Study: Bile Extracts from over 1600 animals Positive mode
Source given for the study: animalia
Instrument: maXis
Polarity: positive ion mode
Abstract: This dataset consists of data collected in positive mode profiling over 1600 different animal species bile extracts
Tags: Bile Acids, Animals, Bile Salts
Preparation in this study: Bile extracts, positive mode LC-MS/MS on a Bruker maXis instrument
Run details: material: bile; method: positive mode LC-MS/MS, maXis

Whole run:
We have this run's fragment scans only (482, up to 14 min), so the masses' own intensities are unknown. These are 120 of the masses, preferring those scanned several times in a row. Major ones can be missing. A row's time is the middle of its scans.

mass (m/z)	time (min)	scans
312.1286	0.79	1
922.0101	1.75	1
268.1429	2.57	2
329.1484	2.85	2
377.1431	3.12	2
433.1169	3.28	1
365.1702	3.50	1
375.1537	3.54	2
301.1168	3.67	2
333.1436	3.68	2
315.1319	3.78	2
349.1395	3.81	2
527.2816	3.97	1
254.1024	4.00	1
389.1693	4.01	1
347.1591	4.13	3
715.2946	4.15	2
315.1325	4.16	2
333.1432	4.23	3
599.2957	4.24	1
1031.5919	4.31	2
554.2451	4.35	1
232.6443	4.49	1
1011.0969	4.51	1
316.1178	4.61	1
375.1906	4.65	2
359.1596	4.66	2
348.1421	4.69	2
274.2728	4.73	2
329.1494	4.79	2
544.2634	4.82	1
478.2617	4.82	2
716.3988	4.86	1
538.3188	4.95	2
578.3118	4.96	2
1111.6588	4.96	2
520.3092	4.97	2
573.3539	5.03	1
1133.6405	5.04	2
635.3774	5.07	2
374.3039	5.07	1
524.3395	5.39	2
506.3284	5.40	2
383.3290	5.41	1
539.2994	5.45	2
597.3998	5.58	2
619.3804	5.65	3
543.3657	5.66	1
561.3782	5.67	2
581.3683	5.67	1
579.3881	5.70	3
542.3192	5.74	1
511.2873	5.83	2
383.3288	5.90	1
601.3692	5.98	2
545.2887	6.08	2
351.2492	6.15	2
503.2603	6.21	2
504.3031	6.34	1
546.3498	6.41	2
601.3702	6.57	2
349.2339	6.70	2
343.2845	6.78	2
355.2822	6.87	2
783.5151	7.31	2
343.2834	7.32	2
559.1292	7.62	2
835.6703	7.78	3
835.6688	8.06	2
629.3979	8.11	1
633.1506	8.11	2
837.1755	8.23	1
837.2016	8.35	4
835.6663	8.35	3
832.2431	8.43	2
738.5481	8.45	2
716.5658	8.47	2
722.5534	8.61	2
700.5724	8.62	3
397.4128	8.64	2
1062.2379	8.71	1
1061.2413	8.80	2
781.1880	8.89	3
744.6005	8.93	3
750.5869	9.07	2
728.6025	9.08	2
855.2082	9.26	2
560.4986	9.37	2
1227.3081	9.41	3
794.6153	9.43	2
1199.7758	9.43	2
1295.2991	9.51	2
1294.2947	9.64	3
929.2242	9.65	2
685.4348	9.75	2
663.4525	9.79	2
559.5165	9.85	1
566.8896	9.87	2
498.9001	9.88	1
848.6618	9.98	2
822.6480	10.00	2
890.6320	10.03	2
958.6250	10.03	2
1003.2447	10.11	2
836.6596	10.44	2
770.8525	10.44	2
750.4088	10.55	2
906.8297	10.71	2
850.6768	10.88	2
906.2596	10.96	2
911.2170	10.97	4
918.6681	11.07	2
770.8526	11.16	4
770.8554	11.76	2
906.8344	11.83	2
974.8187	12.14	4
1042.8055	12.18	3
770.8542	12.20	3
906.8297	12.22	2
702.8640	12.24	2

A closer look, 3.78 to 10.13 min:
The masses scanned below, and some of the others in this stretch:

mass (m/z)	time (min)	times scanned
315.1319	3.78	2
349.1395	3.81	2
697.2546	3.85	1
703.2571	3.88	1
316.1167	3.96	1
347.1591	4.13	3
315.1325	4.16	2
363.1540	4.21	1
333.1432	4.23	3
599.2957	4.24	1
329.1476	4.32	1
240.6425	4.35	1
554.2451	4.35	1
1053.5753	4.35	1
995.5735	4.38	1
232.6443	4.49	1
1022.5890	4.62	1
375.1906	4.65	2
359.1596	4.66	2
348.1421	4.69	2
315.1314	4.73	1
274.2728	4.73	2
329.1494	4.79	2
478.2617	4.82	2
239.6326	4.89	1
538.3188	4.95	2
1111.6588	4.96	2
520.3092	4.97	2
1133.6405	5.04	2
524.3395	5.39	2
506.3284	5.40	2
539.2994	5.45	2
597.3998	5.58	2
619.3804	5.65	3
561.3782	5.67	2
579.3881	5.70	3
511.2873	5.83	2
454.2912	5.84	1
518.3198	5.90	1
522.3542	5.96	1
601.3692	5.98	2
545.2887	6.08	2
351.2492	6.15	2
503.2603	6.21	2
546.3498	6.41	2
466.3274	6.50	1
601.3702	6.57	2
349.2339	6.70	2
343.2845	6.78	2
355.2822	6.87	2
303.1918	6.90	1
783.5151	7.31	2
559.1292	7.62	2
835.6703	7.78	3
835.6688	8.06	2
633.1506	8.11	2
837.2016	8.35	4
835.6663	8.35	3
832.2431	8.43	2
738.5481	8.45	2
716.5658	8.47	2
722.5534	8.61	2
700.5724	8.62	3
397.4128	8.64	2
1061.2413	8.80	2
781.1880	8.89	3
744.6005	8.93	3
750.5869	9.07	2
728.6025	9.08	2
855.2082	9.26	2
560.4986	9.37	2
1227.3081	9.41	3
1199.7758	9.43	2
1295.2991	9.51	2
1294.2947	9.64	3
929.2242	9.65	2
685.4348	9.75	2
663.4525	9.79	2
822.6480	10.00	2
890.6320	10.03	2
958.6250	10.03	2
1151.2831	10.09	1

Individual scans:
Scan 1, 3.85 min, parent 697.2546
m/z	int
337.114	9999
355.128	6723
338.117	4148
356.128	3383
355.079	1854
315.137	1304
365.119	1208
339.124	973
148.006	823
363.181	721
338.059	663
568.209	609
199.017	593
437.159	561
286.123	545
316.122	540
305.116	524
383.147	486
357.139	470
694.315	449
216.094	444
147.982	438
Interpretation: Ranked ion formulas (unconfirmed): C30H41N4O15+ 0.09. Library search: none.

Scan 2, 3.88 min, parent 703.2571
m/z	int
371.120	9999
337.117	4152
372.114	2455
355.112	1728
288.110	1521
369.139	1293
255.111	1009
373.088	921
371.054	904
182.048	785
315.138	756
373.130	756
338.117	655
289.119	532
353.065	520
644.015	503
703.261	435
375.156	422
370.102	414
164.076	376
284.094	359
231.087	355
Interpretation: Ranked ion formulas (unconfirmed): C36H42ClF2N2O8+ 0.45. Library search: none.

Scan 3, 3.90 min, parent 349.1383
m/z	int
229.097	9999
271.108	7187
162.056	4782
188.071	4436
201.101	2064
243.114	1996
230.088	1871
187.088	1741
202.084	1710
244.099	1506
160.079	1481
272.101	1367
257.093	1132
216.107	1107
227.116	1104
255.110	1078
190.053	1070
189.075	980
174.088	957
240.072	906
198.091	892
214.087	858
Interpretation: Best ion formula, uncertain: C17H21N2O6+. A better scan would help confirm this.

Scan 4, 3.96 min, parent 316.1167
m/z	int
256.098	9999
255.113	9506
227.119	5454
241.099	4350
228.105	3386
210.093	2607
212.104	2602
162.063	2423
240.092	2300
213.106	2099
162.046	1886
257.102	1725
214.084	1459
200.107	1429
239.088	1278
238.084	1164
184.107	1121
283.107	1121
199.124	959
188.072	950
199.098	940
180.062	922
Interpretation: Best ion formula, uncertain: C17H18NO5+. Some main peaks are unassigned, so the spectrum may be mixed.

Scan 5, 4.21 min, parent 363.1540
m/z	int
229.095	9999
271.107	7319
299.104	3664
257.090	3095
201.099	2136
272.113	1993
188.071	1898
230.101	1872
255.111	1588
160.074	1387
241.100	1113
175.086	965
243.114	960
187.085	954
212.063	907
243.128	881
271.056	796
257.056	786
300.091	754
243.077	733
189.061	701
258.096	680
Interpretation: Best ion formula, uncertain: C18H23N2O6+.
Annotated peaks: m/z 175.086 C10H11N2O+; m/z 187.085 C11H11N2O+; m/z 229.095 C13H13N2O2+; m/z 255.111 C15H15N2O2+; m/z 257.090 C14H13N2O3+; m/z 271.107 C15H15N2O3+ loss of C3H8O3

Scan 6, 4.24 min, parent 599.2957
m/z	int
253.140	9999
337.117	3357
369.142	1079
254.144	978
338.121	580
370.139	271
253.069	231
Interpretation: Best ion formula, uncertain: C27H48N2NaO9S+. This ion alone may not settle the call.
Annotated peaks: m/z 253.140 C12H22NaO4+; m/z 337.117 C14H22N2NaO4S+

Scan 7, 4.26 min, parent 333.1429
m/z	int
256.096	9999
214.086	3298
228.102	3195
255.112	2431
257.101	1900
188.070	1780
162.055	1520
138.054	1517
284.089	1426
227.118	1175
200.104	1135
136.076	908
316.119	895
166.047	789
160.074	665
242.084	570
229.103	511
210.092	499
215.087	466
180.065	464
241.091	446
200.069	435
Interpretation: Best ion formula, uncertain: C17H21N2O5+. This ion alone may not settle the call.
Annotated peaks: m/z 136.076 C8H10NO+; m/z 138.054 C7H8NO2+; m/z 162.055 C9H8NO2+; m/z 180.065 C9H10NO3+; m/z 188.070 C11H10NO2+; m/z 200.069 C12H10NO2+; m/z 214.086 C13H12NO2+; m/z 227.118 C14H15N2O+; m/z 255.112 C15H15N2O2+ loss of C2H6O3; m/z 256.096 C15H14NO3+ loss of C2H7NO2; m/z 284.089 C16H14NO4+

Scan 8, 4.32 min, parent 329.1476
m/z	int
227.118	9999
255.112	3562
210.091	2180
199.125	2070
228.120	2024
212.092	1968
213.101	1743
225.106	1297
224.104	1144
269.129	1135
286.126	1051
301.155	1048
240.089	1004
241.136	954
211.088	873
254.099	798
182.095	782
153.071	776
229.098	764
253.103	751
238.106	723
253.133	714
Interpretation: Ion C18H21N2O4+, likely [M+H]+ of C18H20N2O4; structure open.
Annotated peaks: m/z 182.095 C13H12N+; m/z 210.091 C14H12NO+; m/z 212.092 C10H14NO4+; m/z 213.101 C13H13N2O+; m/z 224.104 C12H16O4+•; m/z 227.118 C14H15N2O+; m/z 238.106 C12H16NO4+ loss of C6H5N; m/z 240.089 C14H12N2O2+•; m/z 253.133 C16H17N2O+ loss of C2H4O3; m/z 255.112 C15H15N2O2+ loss of C3H6O2; m/z 301.155 C17H21N2O3+ loss of CO
Ranked candidates for C18H20N2O4 [M+H]+: C=CC1=C(C)C(=O)NC1=Cc1[nH]c(C=O)c(CCC(=O)OC)c1C (15%); C=CC1=C(C)C(=Cc2[nH]c(C=O)c(CCC(=O)OC)c2C)NC1=O (8%); CCC1=C2CCc3c([nH]c(C=O)c3CCC(=O)OC)C=C2NC1=O (5%); not listed (72%)

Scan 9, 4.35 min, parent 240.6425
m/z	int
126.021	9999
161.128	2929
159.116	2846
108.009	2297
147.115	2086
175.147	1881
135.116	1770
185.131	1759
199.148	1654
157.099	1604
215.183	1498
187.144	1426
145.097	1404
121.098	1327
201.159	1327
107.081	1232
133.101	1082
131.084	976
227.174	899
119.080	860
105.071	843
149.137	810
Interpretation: No confident formula. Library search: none.

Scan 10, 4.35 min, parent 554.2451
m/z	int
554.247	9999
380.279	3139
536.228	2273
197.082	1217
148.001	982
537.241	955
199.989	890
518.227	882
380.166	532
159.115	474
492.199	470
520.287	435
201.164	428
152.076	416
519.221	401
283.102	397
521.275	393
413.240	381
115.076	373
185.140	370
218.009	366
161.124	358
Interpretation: Best ion formula, uncertain: C29H36N3O8+. A better scan would help confirm this.

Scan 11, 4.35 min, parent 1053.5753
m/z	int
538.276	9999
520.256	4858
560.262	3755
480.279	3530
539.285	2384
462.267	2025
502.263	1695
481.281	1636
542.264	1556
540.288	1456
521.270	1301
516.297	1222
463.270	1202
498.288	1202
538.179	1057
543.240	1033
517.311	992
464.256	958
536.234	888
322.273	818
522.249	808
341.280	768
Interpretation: Composition C52H90N2NaO14S2+; not identified further. A better scan would help confirm this. Some main peaks are unassigned, so the spectrum may be mixed.

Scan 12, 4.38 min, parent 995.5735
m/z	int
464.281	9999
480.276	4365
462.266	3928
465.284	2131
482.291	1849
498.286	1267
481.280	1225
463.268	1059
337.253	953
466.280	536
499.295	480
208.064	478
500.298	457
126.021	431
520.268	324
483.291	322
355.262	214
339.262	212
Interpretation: Best ion formula, uncertain: C53H84N2NaO14+. This ion alone may not settle the call.

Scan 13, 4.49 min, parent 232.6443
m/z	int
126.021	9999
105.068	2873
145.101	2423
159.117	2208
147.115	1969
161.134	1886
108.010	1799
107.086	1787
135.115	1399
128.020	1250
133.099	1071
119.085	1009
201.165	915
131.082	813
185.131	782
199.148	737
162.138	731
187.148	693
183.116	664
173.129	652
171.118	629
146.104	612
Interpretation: No confident formula. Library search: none.

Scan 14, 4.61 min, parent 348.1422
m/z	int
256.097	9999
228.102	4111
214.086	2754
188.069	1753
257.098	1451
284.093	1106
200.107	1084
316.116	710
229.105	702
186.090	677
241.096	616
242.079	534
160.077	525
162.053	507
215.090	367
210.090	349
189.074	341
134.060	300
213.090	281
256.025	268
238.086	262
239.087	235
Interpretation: Ranked ion formulas (unconfirmed): C18H22NO6+ 0.40. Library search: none.

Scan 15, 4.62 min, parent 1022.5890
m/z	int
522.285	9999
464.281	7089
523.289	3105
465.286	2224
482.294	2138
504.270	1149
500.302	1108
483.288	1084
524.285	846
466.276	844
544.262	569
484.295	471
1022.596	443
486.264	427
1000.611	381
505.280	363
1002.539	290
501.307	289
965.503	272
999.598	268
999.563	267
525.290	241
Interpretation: Best ion formula, uncertain: C52H90N2NaO12S2+. The selected precursor is its M+1 isotope peak.

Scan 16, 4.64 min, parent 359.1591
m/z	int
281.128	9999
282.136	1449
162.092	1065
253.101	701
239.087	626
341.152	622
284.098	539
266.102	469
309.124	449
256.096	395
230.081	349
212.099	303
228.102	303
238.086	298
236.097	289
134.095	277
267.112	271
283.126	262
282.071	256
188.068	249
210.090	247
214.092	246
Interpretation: Best ion formula, uncertain: C19H23N2O5+.
Annotated peaks: m/z 266.102 C13H16NO5+ loss of C6H7N; m/z 281.128 C17H17N2O2+ loss of C2H6O3; m/z 282.136 C17H18N2O2+•

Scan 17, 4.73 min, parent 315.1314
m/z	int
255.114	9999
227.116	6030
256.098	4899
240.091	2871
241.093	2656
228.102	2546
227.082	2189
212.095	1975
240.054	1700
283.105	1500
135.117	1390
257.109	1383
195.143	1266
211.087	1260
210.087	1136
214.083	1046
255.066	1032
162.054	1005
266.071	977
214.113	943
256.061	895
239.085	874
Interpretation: Best ion formula, uncertain: C17H19N2O4+. A better scan would help confirm this.

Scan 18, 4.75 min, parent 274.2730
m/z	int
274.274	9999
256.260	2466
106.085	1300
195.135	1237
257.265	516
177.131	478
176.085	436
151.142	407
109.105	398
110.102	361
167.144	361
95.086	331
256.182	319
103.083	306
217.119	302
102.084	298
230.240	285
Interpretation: Best ion formula, uncertain: C16H36NO2+.

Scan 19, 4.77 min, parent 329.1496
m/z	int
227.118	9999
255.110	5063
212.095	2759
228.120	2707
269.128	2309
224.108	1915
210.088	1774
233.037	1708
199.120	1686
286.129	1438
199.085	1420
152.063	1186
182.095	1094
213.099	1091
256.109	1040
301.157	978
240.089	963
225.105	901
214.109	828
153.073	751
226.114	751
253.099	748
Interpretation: Best ion formula, uncertain: C18H21N2O4+. A better scan would help confirm this.

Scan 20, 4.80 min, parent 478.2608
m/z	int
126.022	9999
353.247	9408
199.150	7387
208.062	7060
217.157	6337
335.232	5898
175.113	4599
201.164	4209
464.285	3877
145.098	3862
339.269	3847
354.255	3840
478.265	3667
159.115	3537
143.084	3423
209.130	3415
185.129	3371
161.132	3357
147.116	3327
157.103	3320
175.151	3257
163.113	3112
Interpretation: Composition C26H40NO5S+; not identified further.

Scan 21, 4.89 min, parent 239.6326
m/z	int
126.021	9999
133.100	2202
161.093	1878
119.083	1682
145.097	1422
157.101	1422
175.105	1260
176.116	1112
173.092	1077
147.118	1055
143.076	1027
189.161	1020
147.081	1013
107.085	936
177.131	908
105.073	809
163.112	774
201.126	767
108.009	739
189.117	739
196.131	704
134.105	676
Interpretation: No confident formula. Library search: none.

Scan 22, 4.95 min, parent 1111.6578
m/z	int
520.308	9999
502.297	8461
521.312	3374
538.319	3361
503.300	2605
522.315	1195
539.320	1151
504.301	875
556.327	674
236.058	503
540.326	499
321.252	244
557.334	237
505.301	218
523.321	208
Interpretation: Best ion formula, uncertain: C58H99N2O14S2+. Some main peaks are unassigned, so the spectrum may be mixed.

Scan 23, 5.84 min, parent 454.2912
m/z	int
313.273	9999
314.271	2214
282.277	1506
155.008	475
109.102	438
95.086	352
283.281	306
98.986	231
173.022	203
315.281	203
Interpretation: Fragments are those of a lysophosphatidylethanolamine. Mass fits LPE 16:0, C21H44NO7P, as [M+H]+.
Annotated peaks: m/z 282.277 C18H36NO+; m/z 313.273 C19H37O3+

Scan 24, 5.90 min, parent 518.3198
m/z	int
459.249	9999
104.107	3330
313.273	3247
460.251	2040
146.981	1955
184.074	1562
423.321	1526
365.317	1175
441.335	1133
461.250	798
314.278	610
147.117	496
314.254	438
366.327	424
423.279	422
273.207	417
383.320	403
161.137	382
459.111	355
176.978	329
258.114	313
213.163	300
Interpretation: [M+Na]+ of LPC 16:0, C24H50NO7P.
Annotated peaks: m/z 104.107 C5H14NO+; m/z 146.981 C2H5NaO4P+; m/z 313.273 C19H37O3+; m/z 365.317 C20H46O3P+; m/z 423.321 C22H48O5P+ loss of C2H2NNaO2; m/z 459.249 C21H41NaO7P+ loss of C3H9N

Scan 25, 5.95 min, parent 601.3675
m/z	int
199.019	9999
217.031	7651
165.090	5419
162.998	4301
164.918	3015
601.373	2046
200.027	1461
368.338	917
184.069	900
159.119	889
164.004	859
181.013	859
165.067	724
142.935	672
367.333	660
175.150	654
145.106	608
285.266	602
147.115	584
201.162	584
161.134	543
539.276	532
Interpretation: Best ion formula, uncertain: C33H54NaO8+. A better scan would help confirm this.

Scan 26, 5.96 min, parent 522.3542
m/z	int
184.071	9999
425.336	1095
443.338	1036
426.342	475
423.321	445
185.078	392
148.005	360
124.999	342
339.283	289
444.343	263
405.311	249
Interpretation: Composition C26H53NO7P+; not identified further. Class: Glycerophospholipids.
Annotated peaks: m/z 423.321 C22H48O5P+ loss of C4H5NO2; m/z 425.336 C22H50O5P+ loss of C4H3NO2

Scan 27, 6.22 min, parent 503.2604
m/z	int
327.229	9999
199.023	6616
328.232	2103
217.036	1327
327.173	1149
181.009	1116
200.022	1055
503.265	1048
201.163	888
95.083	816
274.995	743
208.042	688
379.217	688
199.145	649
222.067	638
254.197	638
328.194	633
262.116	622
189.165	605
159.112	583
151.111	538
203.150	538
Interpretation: Composition C26H40NaO8+; not identified further.
Annotated peaks: m/z 151.111 C10H15O+; m/z 199.023 C8H7O6+; m/z 201.163 C15H21+

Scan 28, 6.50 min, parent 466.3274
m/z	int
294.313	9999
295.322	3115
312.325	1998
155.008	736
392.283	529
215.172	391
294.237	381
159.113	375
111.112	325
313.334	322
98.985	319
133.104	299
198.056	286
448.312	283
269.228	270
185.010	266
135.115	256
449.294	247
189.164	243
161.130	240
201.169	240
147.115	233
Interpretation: Ion C23H49NO6P+, likely [M+H]+ of C23H48NO6P; structure open. Class: Glycerophospholipids.
Annotated peaks: m/z 294.313 C20H40N+; m/z 312.325 C20H42NO+
Ranked candidates for C23H48NO6P [M+H]+: CCCCCCCCC=CCCCCCCCCNCCOP(=O)(O)OCC(O)CO (in silico) (9%); not listed (91%)

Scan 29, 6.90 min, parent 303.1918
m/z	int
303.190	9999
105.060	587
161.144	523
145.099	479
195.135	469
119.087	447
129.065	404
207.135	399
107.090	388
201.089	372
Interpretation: Best ion formula, uncertain: C17H28NaO3+.

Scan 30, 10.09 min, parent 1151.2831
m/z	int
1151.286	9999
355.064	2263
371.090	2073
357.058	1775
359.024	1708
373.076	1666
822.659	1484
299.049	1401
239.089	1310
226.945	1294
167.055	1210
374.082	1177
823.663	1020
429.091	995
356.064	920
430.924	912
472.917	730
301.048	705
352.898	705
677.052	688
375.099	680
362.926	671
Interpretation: Best ion formula, uncertain: C52H56NaO28+.
Annotated peaks: m/z 167.055 C5H11O6+; m/z 239.089 C10H16NaO5+; m/z 355.064 C15H15O10+; m/z 356.064 C20H13NaO5+•; m/z 359.024 C13H11O12+; m/z 371.090 C23H15O5+; m/z 373.076 C15H17O11+; m/z 1151.286 C52H56NaO28+ (precursor)

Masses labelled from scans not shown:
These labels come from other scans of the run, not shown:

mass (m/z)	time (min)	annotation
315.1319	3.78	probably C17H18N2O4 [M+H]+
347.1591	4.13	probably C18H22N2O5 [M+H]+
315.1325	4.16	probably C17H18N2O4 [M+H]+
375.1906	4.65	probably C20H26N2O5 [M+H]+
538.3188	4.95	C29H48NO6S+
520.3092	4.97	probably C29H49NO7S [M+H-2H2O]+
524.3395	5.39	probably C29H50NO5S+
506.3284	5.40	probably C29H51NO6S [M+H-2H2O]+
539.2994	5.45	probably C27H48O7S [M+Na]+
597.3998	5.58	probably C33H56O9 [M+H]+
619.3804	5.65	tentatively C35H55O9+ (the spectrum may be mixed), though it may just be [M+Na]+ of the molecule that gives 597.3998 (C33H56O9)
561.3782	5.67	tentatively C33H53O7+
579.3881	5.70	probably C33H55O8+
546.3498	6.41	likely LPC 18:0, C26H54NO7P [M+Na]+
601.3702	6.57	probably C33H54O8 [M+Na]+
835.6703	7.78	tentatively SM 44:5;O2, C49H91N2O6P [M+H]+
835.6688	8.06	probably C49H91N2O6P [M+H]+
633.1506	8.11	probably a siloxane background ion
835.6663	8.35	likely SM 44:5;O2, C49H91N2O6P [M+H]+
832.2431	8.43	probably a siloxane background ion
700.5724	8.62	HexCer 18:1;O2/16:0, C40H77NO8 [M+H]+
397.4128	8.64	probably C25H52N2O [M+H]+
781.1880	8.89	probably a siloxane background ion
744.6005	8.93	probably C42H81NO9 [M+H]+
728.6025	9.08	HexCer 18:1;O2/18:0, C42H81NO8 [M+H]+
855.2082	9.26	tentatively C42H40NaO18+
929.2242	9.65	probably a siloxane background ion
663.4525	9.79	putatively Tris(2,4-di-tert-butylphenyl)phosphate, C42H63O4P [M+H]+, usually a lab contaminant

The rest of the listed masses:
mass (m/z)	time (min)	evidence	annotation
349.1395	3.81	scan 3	tentatively C17H21N2O6+
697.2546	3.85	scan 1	not assigned
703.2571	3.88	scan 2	not assigned
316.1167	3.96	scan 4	tentatively C17H18NO5+ (the spectrum may be mixed)
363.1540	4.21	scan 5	tentatively C18H23N2O6+
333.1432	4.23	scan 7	tentatively C17H21N2O5+
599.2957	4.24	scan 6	tentatively C27H48N2NaO9S+
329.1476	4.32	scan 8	probably C18H20N2O4 [M+H]+
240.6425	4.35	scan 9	not assigned
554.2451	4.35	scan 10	tentatively C29H36N3O8+
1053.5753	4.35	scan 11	probably C52H90N2NaO14S2+ (the spectrum may be mixed)
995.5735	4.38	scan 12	tentatively C53H84N2NaO14+
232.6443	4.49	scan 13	not assigned
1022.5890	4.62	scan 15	perhaps an isotope peak of C52H90N2NaO12S2+
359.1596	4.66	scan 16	tentatively C19H23N2O5+
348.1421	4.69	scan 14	not assigned
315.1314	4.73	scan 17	tentatively C17H19N2O4+
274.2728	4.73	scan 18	tentatively C16H36NO2+
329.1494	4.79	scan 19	tentatively C18H21N2O4+
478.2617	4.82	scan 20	probably C26H40NO5S+
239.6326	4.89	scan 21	not assigned
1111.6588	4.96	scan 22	tentatively C58H99N2O14S2+ (the spectrum may be mixed)
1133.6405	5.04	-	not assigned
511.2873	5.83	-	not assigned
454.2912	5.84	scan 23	LPE 16:0, C21H44NO7P [M+H]+
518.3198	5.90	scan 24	LPC 16:0, C24H50NO7P [M+Na]+
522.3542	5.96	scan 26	C26H53NO7P+
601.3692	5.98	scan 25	tentatively C33H54NaO8+
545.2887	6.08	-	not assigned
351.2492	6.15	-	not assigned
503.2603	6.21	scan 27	C26H40NaO8+
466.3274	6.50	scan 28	probably C23H48NO6P [M+H]+
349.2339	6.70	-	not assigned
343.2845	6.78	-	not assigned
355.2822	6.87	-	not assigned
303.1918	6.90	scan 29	tentatively C17H28NaO3+
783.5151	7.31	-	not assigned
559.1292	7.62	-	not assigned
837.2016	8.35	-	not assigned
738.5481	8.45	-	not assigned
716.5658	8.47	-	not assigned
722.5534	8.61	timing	probably [M+Na]+ of the molecule that gives 700.5724 (HexCer 18:1;O2/16:0)
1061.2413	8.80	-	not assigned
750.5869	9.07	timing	probably [M+Na]+ of the molecule that gives 728.6025 (HexCer 18:1;O2/18:0)
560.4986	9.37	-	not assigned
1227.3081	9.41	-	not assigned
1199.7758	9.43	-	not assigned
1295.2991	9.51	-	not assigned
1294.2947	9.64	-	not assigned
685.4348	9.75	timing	probably [M+Na]+ of the molecule that gives 663.4525 (putatively Tris(2,4-di-tert-butylphenyl)phosphate), usually a lab contaminant
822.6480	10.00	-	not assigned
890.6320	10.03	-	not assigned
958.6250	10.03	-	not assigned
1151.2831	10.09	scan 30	tentatively C52H56NaO28+

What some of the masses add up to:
- At 8.62 min, 2 masses probably come from one molecule, HexCer 18:1;O2/16:0 (C40H77NO8): 700.5724 [M+H]+ and 722.5534 [M+Na]+.
- At 9.08 min, 2 masses probably come from one molecule, HexCer 18:1;O2/18:0 (C42H81NO8): 728.6025 [M+H]+ and 750.5869 [M+Na]+.
- At 9.79 min, 2 masses probably come from one molecule, putatively Tris(2,4-di-tert-butylphenyl)phosphate (C42H63O4P), usually a lab contaminant: 663.4525 [M+H]+ and 685.4348 [M+Na]+.